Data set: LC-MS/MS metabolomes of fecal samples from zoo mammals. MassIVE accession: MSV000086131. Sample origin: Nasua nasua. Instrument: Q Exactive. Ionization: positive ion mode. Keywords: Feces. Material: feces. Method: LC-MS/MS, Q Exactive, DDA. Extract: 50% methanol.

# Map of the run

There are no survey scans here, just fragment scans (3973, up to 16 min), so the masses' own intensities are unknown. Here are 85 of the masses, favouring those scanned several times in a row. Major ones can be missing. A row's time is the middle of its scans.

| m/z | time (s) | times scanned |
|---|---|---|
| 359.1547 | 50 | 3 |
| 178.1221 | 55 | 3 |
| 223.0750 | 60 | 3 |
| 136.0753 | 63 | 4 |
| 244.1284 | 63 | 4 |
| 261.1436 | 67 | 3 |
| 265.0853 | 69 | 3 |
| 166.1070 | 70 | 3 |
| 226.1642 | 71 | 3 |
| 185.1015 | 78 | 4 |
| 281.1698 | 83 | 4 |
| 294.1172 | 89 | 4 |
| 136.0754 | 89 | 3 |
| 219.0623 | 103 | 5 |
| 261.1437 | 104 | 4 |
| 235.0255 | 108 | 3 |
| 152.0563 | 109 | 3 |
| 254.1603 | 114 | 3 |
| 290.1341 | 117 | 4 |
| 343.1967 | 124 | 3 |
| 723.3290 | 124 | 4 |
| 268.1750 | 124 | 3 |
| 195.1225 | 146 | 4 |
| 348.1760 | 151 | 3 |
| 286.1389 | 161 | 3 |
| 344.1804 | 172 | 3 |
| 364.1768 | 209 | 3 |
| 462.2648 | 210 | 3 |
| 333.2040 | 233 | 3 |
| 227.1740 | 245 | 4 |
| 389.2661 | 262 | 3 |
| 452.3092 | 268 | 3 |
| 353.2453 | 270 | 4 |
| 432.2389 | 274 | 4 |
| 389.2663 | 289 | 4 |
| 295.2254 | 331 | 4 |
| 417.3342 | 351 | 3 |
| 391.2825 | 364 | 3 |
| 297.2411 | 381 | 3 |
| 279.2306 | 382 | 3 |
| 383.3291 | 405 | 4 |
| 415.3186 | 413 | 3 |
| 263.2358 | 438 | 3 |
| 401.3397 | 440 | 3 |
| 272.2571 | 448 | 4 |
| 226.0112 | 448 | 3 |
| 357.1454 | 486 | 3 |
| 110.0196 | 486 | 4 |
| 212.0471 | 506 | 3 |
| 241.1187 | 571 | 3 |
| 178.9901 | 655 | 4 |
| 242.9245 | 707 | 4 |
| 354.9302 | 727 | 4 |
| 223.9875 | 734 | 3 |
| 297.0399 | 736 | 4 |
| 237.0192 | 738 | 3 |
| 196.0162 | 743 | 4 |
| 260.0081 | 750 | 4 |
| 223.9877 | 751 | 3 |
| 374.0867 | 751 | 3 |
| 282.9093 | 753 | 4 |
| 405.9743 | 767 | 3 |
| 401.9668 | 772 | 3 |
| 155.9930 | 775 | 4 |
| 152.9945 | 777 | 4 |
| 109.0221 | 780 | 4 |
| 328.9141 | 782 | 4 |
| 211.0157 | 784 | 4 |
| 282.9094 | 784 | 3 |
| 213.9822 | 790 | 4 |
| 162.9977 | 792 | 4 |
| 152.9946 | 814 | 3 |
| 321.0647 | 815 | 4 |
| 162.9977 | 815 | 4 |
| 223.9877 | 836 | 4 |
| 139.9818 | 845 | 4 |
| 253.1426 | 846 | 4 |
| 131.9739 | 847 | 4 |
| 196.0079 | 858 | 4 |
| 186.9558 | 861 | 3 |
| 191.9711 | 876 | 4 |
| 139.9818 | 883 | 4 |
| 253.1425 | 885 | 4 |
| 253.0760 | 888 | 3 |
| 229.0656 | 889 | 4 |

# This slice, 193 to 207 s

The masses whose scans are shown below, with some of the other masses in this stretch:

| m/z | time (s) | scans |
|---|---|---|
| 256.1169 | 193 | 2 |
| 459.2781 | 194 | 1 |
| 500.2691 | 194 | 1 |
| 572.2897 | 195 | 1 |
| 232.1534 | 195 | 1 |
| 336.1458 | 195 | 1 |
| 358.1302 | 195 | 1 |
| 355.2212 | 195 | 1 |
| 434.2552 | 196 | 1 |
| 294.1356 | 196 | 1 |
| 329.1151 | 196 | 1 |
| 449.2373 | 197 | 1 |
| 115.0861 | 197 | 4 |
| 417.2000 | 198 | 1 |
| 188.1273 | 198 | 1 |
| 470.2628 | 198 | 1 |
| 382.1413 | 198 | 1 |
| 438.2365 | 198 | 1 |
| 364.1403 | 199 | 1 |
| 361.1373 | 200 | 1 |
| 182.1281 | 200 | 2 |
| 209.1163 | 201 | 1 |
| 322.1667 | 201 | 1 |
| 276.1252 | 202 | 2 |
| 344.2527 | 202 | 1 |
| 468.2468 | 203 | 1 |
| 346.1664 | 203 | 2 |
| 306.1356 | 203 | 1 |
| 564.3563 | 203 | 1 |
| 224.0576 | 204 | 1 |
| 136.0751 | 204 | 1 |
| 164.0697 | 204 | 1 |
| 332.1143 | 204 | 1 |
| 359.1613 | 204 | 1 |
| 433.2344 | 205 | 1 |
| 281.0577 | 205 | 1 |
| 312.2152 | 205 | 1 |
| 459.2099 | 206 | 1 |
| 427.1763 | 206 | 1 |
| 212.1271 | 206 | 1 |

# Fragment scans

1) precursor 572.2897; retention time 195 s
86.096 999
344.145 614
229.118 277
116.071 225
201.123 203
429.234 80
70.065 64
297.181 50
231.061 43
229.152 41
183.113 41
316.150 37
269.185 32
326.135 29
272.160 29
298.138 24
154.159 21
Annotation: Ion C25H42N5O10+, likely [M+H]+ of C25H41N5O10; structure open. Confidence 0.99. Likely class: Polypeptides.
Assigned peaks: m/z 429.234 C19H33N4O7+; m/z 344.145 C14H22N3O7+; m/z 297.181 C15H25N2O4+; m/z 231.061 C8H11N2O6+; m/z 229.118 C10H17N2O4+; m/z 201.123 C9H17N2O3+; m/z 183.113 C9H15N2O2+; m/z 116.071 C5H10NO2+; m/z 86.096 C5H12N+; m/z 70.065 C4H8N+

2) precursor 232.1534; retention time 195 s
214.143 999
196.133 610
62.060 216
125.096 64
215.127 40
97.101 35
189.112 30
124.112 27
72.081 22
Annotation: Composition C11H22NO4+; not identified further. Confidence 1.00. Likely class: Hydroxy acids and derivatives.
Assigned peaks: m/z 215.127 C11H19O4+ loss of NH3; m/z 214.143 C11H20NO3+ loss of H2O; m/z 196.133 C11H18NO2+ loss of 2 H2O; m/z 125.096 C8H13O+; m/z 62.060 C2H8NO+

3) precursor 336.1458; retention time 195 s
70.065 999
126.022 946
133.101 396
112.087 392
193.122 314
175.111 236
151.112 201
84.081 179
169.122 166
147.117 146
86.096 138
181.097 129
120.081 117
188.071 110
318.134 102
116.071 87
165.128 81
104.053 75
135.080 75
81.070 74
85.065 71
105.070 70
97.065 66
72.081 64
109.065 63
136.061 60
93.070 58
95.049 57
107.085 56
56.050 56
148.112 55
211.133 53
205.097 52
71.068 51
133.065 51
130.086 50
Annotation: Tentative composition C14H26NO6S+. A better scan would help confirm this. Confidence 0.67.
Assigned peaks: m/z 211.133 C12H19O3+; m/z 193.122 C12H17O2+; m/z 188.071 C11H10NO2+; m/z 175.111 C12H15O+; m/z 169.122 C10H17O2+; m/z 165.128 C11H17O+; m/z 151.112 C10H15O+; m/z 148.112 C10H14N+; m/z 147.117 C11H15+; m/z 135.080 C9H11O+; m/z 133.101 C10H13+; m/z 133.065 C9H9O+; m/z 130.086 C6H12NO2+; m/z 126.022 C2H8NO3S+; m/z 120.081 C8H10N+; m/z 116.071 C5H10NO2+; m/z 109.065 C7H9O+; m/z 107.085 C8H11+; m/z 105.070 C8H9+; m/z 104.053 C4H10NS+; m/z 97.065 C6H9O+; m/z 95.049 C6H7O+; m/z 93.070 C7H9+; m/z 86.096 C5H12N+; m/z 85.065 C5H9O+; m/z 84.081 C5H10N+; m/z 81.070 C6H9+; m/z 72.081 C4H10N+; m/z 70.065 C4H8N+; m/z 56.050 C3H6N+

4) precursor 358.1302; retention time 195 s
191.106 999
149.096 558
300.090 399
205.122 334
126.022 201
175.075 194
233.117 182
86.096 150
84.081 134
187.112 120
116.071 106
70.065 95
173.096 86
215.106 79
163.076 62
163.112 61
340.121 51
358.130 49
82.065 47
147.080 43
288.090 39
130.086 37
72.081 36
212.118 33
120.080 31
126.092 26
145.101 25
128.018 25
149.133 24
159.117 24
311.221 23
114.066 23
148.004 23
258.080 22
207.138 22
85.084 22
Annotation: Tentative formulas, best first: C16H24NO6S+, score 0.66; C19H21ClN3O2+, score 0.33. Top candidate: [M+H]+ of C16H23NO6S. Assuming C16H24NO6S+: assigned ions: 340.121 C16H22NO5S+, 300.090 C13H18NO5S+, 233.117 C14H17O3+, 215.106 C14H15O2+, 205.122 C13H17O2+, 191.106 C12H15O2+, 187.112 C13H15O+, 175.075 C11H11O2+, 173.096 C12H13O+, 163.112 C11H15O+, 163.076 C10H11O2+, 149.096 C10H13O+, 147.080 C10H11O+, 126.022 C2H8NO3S+, 116.071 C5H10NO2+, 86.096 C5H12N+, 84.081 C5H10N+, 82.065 C5H8N+, 70.065 C4H8N+. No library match.

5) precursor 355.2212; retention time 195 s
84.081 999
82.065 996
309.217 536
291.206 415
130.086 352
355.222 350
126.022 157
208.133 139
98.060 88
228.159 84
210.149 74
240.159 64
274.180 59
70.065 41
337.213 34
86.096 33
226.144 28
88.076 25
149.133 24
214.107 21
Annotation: Composition C18H31N2O5+; not identified further. Another ion of the same compound would help confirm this. Confidence 0.93.
Assigned peaks: m/z 355.222 C18H31N2O5+ precursor; m/z 309.217 C17H29N2O3+ loss of CH2O2; m/z 291.206 C17H27N2O2+ loss of CH2O2 + H2O; m/z 274.180 C17H24NO2+; m/z 240.159 C13H22NO3+; m/z 228.159 C12H22NO3+; m/z 210.149 C12H20NO2+; m/z 208.133 C12H18NO2+; m/z 130.086 C6H12NO2+; m/z 98.060 C5H8NO+; m/z 84.081 C5H10N+; m/z 82.065 C5H8N+; m/z 70.065 C4H8N+

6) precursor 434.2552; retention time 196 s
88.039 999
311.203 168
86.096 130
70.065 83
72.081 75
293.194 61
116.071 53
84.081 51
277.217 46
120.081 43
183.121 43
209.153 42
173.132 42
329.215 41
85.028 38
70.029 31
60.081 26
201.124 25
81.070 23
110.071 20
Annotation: Tentative formulas, best first: C21H40NO6S+, score 0.52. Top candidate: [M+H]+ of C21H39NO6S. Assuming C21H40NO6S+: fragment formulas: 329.215 C18H33O3S+, 311.203 C18H31O2S+, 293.194 C18H29OS+, 277.217 C18H29O2+, 209.153 C13H21O2+, 183.121 C11H19S+, 173.132 C13H17+, 120.081 C8H10N+, 116.071 C5H10NO2+, 88.039 C3H6NO2+, 86.096 C5H12N+, 84.081 C5H10N+, 72.081 C4H10N+, 70.065 C4H8N+. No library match.

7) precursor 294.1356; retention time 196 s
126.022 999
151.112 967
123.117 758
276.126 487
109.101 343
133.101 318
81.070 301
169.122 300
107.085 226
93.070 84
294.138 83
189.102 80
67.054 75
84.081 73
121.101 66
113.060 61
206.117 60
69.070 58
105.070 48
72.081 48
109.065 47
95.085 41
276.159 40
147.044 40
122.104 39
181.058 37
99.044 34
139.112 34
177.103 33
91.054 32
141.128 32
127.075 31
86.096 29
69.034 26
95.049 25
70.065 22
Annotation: Tentatively the lipid FA 10:1;O amide of taurine (C12H23NO5S, [M+H]+). Confidence 0.52.
Assigned peaks: m/z 294.138 C12H24NO5S+ precursor; m/z 276.126 C12H22NO4S+ loss of H2O; m/z 206.117 C12H16NO2+; m/z 169.122 C10H17O2+; m/z 151.112 C10H15O+; m/z 133.101 C10H13+; m/z 126.022 C2H8NO3S+; m/z 123.117 C9H15+; m/z 121.101 C9H13+; m/z 113.060 C6H9O2+; m/z 109.101 C8H13+; m/z 109.065 C7H9O+; m/z 107.085 C8H11+; m/z 105.070 C8H9+; m/z 95.085 C7H11+; m/z 93.070 C7H9+; m/z 84.081 C5H10N+; m/z 81.070 C6H9+; m/z 72.081 C4H10N+; m/z 69.070 C5H9+; m/z 67.054 C5H7+

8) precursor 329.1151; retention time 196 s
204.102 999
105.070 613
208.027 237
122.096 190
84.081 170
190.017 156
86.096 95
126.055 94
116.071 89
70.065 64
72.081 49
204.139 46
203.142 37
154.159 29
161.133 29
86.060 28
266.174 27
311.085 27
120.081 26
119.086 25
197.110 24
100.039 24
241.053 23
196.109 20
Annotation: Ion C14H21N2O5S+, likely [M+H]+ of C14H20N2O5S; structure open. Confidence 0.97. Likely class: Fatty Acyls.
Assigned peaks: m/z 208.027 C6H10NO5S+; m/z 204.102 C12H14NO2+; m/z 190.017 C6H8NO4S+; m/z 126.055 C6H8NO2+; m/z 122.096 C8H12N+; m/z 116.071 C5H10NO2+; m/z 105.070 C8H9+; m/z 86.096 C5H12N+; m/z 84.081 C5H10N+; m/z 72.081 C4H10N+; m/z 70.065 C4H8N+
Ranked candidates for C14H20N2O5S [M+H]+: O=C(CCC(=O)NCCS(=O)(=O)O)NCCc1ccccc1 (in silico), p=20%; other, p=80%

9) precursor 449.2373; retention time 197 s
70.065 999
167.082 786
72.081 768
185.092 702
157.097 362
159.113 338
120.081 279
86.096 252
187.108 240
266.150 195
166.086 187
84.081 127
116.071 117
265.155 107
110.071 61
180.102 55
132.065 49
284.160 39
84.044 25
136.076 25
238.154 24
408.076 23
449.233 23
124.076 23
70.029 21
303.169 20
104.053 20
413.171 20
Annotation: Ion C22H33N4O6+, likely [M+H]+ of C22H32N4O6; structure open. Confidence 0.98. Likely class: Polypeptides.
Assigned peaks: m/z 266.150 C13H20N3O3+; m/z 265.155 C14H21N2O3+; m/z 187.108 C8H15N2O3+; m/z 185.092 C8H13N2O3+; m/z 180.102 C10H14NO2+; m/z 167.082 C8H11N2O2+; m/z 166.086 C9H12NO2+; m/z 159.113 C7H15N2O2+; m/z 157.097 C7H13N2O2+; m/z 132.065 C5H10NO3+; m/z 120.081 C8H10N+; m/z 116.071 C5H10NO2+; m/z 110.071 C5H8N3+; m/z 86.096 C5H12N+; m/z 84.081 C5H10N+; m/z 72.081 C4H10N+; m/z 70.065 C4H8N+
Ranked candidates for C22H32N4O6 [M+H]+: CC(C)C(NC(=O)C(CO)NC(=O)C1CCCN1)C(=O)NC(Cc1ccccc1)C(=O)O (in silico), p=21%; other, p=79%

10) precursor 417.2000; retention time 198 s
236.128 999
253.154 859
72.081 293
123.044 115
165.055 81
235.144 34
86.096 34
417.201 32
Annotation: Ion C22H29N2O6+, likely [M+H]+ of C22H28N2O6; structure open. Confidence 0.98. Likely class: Phenols.
Assigned peaks: m/z 417.201 C22H29N2O6+ precursor; m/z 253.154 C13H21N2O3+; m/z 236.128 C13H18NO3+; m/z 165.055 C9H9O3+; m/z 123.044 C7H7O2+; m/z 72.081 C4H10N+
Ranked candidates for C22H28N2O6 [M+H]+: O=C(CCc1ccc(O)c(O)c1)NCCCCNC(=O)CCc1ccc(O)c(O)c1 (in silico), p=20%; O=C(CCc1ccc(O)cc1O)NCCCCNC(=O)CCc1ccc(O)cc1O, p=4%; other, p=76%

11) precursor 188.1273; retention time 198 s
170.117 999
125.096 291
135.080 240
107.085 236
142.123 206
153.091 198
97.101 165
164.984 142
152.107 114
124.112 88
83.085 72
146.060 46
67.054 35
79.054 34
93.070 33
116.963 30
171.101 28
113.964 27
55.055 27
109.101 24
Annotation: Tentatively 9-amino-9-oxononanoic acid, NC(=O)CCCCCCCC(=O)O (C9H17NO3, [M+H]+). Confidence 0.52. Likely class: Fatty Acyls.
Assigned peaks: m/z 170.117 C9H16NO2+ loss of H2O; m/z 153.091 C9H13O2+ loss of H2O + NH3; m/z 152.107 C9H14NO+ loss of 2 H2O; m/z 142.123 C8H16NO+ loss of CH2O2; m/z 135.080 C9H11O+ loss of 2 H2O + NH3; m/z 125.096 C8H13O+ loss of CH5NO2; m/z 124.112 C8H14N+ loss of CH2O2 + H2O; m/z 107.085 C8H11+; m/z 97.101 C7H13+ loss of C2H5NO3; m/z 83.085 C6H11+
Ranked candidates for C9H17NO3 [M+H]+: 9-amino-9-oxononanoic acid, NC(=O)CCCCCCCC(=O)O, p=52%; 8-amino-7-oxononanoic acid, CC(N)C(=O)CCCCCC(=O)O, p=7%; 8-amino-2-methyl-8-oxooctanoic acid, CC(CCCCCC(N)=O)C(=O)O, p=5%; other, p=36%

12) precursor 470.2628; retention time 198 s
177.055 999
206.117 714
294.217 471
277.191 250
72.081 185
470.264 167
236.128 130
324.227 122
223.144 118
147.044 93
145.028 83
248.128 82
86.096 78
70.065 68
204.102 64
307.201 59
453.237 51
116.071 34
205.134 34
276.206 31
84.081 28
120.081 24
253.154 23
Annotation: Ion C26H36N3O5+, likely [M+H]+ of C26H35N3O5; structure open. Confidence 0.95. Likely class: Cinnamic acids and derivatives.
Assigned peaks: m/z 470.264 C26H36N3O5+ precursor; m/z 453.237 C26H33N2O5+ loss of NH3; m/z 324.227 C17H30N3O3+; m/z 307.201 C17H27N2O3+; m/z 294.217 C16H28N3O2+; m/z 277.191 C16H25N2O2+; m/z 248.128 C14H18NO3+; m/z 236.128 C13H18NO3+; m/z 223.144 C12H19N2O2+; m/z 206.117 C12H16NO2+; m/z 204.102 C12H14NO2+; m/z 177.055 C10H9O3+; m/z 147.044 C9H7O2+; m/z 145.028 C9H5O2+; m/z 86.096 C5H12N+; m/z 72.081 C4H10N+; m/z 70.065 C4H8N+
Ranked candidates for C26H35N3O5 [M+H]+: COc1cc(C=CC(=O)N(CCCCN)CCCNC(=O)CCc2ccc(O)cc2)ccc1O (in silico), p=9%; COc1cc(C=CC(=O)NCCCCNCCCNC(=O)CCc2ccc(O)cc2)ccc1O (in silico), p=7%; other, p=84%

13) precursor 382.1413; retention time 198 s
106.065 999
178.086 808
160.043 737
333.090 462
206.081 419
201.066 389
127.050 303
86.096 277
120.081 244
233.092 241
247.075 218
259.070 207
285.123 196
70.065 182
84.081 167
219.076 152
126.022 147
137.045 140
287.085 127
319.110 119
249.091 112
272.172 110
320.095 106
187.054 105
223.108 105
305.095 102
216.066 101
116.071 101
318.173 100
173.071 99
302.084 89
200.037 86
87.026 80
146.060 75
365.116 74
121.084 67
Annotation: Ion C17H24N3O5S+, likely [M+H]+ of C17H23N3O5S; structure open. Confidence 0.79. Likely class: Carboxylic acids and derivatives.
Assigned peaks: m/z 365.116 C17H21N2O5S+ loss of NH3; m/z 333.090 C16H17N2O4S+; m/z 320.095 C16H18NO4S+ loss of CH6N2O; m/z 319.110 C16H19N2O3S+ loss of CH5NO2; m/z 305.095 C15H17N2O3S+ loss of C2H7NO2; m/z 302.084 C16H16NO3S+; m/z 287.085 C15H15N2O2S+; m/z 285.123 C16H17N2O3+; m/z 259.070 C13H11N2O4+; m/z 249.091 C9H17N2O4S+; m/z 247.075 C9H15N2O4S+; m/z 233.092 C12H13N2O3+; m/z 223.108 C11H15N2O3+; m/z 219.076 C11H11N2O3+; m/z 206.081 C11H12NO3+; m/z 201.066 C11H9N2O2+; m/z 200.037 C8H10NO3S+; m/z 178.086 C10H12NO2+; m/z 173.071 C10H9N2O+; m/z 160.043 C6H10NO2S+; m/z 146.060 C9H8NO+; m/z 127.050 C5H7N2O2+; m/z 126.022 C2H8NO3S+; m/z 120.081 C8H10N+; m/z 116.071 C5H10NO2+; m/z 106.065 C7H8N+; m/z 87.026 C4H7S+; m/z 86.096 C5H12N+; m/z 84.081 C5H10N+; m/z 70.065 C4H8N+
Ranked candidates for C17H23N3O5S [M+H]+: COC(=O)C(NC(=O)C(N)c1ccccc1)C1NC(C(=O)O)C(C)(C)S1 (in silico), p=14%; other, p=86%

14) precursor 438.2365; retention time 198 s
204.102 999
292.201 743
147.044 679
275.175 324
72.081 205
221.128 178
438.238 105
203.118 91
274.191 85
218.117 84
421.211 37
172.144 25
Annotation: C25H31N3O4, [M+H]+: Dicoumaroyl Spermidine or an isomer (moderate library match). O=C(C=Cc1ccc(O)cc1)NCCCCNCCCNC(=O)C=Cc1ccc(O)cc1. Belongs to Benzene and substituted derivatives.
Assigned peaks: m/z 438.238 C25H32N3O4+ precursor; m/z 421.211 C25H29N2O4+ loss of NH3; m/z 292.201 C16H26N3O2+; m/z 275.175 C16H23N2O2+; m/z 274.191 C16H24N3O+; m/z 221.128 C12H17N2O2+; m/z 204.102 C12H14NO2+; m/z 203.118 C12H15N2O+; m/z 172.144 C8H18N3O+; m/z 147.044 C9H7O2+; m/z 72.081 C4H10N+

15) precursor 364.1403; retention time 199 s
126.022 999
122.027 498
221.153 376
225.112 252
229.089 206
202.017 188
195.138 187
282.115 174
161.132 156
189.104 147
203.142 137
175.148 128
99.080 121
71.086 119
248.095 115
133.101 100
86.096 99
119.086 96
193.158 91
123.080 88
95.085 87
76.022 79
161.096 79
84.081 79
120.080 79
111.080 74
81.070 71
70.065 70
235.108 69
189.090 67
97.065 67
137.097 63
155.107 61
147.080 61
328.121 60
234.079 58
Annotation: Ion C15H26NO7S+, likely [M+H]+ of C15H25NO7S; structure open. Confidence 0.80.
Assigned peaks: m/z 328.121 C15H22NO5S+ loss of 2 H2O; m/z 282.115 C14H20NO3S+; m/z 248.095 C10H18NO4S+; m/z 234.079 C9H16NO4S+; m/z 229.089 C11H17O3S+; m/z 225.112 C12H17O4+; m/z 221.153 C14H21O2+; m/z 203.142 C14H19O+; m/z 202.017 C7H8NO4S+; m/z 195.138 C12H19O2+; m/z 193.158 C13H21O+; m/z 175.148 C13H19+; m/z 161.132 C12H17+; m/z 161.096 C11H13O+; m/z 155.107 C9H15O2+; m/z 147.080 C10H11O+; m/z 137.097 C9H13O+; m/z 133.101 C10H13+; m/z 126.022 C2H8NO3S+; m/z 123.080 C8H11O+; m/z 122.027 C3H8NO2S+; m/z 120.080 C8H10N+; m/z 119.086 C9H11+; m/z 111.080 C7H11O+; m/z 99.080 C6H11O+; m/z 97.065 C6H9O+; m/z 95.085 C7H11+; m/z 86.096 C5H12N+; m/z 84.081 C5H10N+; m/z 81.070 C6H9+; m/z 76.022 C2H6NS+; m/z 71.086 C5H11+; m/z 70.065 C4H8N+

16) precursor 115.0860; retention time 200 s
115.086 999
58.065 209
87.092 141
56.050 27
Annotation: Tentatively 1,3-Dimethyl-2-imidazolidinone, CN1CCN(C)C1=O (C5H10N2O, [M+H]+). Confidence 0.68.
Assigned peaks: m/z 115.086 C5H11N2O+ precursor; m/z 87.092 C4H11N2+ loss of CO; m/z 58.065 C3H8N+ loss of C2H3NO; m/z 56.050 C3H6N+ loss of C2H5NO
Ranked candidates for C5H10N2O [M+H]+: 1,3-Dimethyl-2-imidazolidinone, CN1CCN(C)C1=O, p=68%; 1-methylpiperazin-2-one, CN1CCNCC1=O, p=7%; other, p=25%

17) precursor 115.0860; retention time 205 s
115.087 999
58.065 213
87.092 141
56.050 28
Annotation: Tentatively 1,3-Dimethyl-2-imidazolidinone, CN1CCN(C)C1=O (C5H10N2O, [M+H]+). Confidence 0.68.
Assigned peaks: m/z 115.087 C5H11N2O+ precursor; m/z 87.092 C4H11N2+ loss of CO; m/z 58.065 C3H8N+ loss of C2H3NO; m/z 56.050 C3H6N+ loss of C2H5NO
Ranked candidates for C5H10N2O [M+H]+: 1,3-Dimethyl-2-imidazolidinone, CN1CCN(C)C1=O, p=68%; 1-methylpiperazin-2-one, CN1CCNCC1=O, p=7%; other, p=25%

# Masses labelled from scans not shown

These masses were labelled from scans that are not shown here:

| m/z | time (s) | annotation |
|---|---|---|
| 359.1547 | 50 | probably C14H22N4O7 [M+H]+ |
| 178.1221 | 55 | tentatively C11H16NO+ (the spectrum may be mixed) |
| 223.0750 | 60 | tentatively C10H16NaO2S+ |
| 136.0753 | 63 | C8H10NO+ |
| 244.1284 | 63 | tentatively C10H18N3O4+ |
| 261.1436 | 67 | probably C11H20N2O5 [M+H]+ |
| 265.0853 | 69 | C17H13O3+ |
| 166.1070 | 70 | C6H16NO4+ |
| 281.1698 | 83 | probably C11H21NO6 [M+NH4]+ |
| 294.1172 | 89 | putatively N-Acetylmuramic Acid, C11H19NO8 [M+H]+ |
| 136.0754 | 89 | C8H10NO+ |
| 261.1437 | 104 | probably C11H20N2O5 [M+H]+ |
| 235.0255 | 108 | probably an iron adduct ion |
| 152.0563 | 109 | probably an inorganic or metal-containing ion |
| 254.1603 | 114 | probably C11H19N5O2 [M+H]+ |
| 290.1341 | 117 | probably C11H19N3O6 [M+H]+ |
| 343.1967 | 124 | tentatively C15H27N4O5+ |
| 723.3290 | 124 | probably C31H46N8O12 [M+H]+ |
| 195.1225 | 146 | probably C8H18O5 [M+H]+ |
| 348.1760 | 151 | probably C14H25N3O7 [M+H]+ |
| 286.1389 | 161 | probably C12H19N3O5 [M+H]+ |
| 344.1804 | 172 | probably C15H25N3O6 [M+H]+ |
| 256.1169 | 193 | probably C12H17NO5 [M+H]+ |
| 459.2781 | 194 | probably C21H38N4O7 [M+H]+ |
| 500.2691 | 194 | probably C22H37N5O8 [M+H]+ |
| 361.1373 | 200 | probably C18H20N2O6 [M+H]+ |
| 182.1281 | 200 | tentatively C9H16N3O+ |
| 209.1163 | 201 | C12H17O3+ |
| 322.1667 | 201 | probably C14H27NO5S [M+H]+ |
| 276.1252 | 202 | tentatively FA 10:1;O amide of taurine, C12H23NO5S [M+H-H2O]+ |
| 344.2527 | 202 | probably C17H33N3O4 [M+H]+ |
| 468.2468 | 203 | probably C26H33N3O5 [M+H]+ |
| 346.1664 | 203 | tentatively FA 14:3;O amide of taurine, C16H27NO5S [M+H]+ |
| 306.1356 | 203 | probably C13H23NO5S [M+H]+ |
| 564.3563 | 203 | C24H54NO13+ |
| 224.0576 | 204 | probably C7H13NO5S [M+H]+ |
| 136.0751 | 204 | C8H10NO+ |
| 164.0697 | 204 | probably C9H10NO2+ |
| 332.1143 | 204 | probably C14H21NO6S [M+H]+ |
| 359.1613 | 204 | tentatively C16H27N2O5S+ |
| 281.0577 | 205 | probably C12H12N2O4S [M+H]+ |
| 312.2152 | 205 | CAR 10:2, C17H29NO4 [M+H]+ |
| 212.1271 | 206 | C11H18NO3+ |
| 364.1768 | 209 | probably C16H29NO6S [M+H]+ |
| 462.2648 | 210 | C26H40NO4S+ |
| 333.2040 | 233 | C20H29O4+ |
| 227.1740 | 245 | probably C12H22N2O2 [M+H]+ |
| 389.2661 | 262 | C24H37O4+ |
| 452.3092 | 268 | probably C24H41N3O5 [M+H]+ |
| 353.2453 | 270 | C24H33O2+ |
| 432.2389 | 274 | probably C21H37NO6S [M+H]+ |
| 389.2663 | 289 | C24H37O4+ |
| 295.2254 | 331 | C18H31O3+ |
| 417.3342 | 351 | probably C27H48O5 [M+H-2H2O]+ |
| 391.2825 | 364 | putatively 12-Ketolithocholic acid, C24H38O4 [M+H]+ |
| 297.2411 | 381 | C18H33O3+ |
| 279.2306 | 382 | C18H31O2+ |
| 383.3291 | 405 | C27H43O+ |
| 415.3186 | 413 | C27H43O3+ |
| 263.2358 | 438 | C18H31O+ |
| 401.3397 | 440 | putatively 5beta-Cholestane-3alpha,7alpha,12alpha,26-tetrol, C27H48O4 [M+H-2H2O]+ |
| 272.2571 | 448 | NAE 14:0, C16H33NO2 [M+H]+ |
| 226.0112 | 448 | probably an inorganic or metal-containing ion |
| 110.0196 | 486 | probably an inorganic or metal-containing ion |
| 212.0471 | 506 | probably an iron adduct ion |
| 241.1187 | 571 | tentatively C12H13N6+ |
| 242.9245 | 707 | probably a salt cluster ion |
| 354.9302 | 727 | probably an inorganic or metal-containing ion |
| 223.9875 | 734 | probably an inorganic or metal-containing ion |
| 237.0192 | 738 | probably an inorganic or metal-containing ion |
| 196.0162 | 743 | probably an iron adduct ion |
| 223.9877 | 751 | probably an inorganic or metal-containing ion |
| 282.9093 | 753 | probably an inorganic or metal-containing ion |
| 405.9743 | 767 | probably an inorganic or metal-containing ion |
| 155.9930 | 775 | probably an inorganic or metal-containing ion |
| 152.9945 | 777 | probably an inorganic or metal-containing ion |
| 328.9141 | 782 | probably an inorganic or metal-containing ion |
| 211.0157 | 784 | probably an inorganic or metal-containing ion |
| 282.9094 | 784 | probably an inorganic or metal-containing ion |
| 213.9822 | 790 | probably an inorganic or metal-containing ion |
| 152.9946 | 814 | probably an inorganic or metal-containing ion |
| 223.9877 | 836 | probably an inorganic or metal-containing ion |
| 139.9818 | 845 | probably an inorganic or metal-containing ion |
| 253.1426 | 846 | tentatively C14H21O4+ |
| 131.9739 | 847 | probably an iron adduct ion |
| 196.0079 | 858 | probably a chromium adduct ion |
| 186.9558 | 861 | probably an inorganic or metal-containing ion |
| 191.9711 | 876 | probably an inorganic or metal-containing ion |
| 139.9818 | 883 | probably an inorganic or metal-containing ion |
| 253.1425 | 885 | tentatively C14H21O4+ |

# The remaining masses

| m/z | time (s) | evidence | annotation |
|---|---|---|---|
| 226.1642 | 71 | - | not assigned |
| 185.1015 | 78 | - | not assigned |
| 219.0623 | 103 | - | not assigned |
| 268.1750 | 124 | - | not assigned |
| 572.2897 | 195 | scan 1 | probably C25H41N5O10 [M+H]+ |
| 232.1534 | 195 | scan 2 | C11H22NO4+ |
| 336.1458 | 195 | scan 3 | tentatively C14H26NO6S+ |
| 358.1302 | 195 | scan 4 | not assigned |
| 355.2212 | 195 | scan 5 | probably C18H31N2O5+ |
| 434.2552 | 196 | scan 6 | not assigned |
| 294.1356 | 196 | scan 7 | tentatively FA 10:1;O amide of taurine, C12H23NO5S [M+H]+ |
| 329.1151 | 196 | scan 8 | probably C14H20N2O5S [M+H]+ |
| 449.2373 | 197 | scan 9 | probably C22H32N4O6 [M+H]+ |
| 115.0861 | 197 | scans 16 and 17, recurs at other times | tentatively 1,3-Dimethyl-2-imidazolidinone, C5H10N2O [M+H]+ (perhaps background, or a peak's tail) |
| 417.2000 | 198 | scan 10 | probably C22H28N2O6 [M+H]+ |
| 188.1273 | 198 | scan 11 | tentatively 9-amino-9-oxononanoic acid, C9H17NO3 [M+H]+ |
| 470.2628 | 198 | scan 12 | probably C26H35N3O5 [M+H]+ |
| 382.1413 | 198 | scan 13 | probably C17H23N3O5S [M+H]+ |
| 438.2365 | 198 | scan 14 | tentatively Dicoumaroyl Spermidine or an isomer, C25H31N3O4 [M+H]+ |
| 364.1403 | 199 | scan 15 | probably C15H25NO7S [M+H]+ |
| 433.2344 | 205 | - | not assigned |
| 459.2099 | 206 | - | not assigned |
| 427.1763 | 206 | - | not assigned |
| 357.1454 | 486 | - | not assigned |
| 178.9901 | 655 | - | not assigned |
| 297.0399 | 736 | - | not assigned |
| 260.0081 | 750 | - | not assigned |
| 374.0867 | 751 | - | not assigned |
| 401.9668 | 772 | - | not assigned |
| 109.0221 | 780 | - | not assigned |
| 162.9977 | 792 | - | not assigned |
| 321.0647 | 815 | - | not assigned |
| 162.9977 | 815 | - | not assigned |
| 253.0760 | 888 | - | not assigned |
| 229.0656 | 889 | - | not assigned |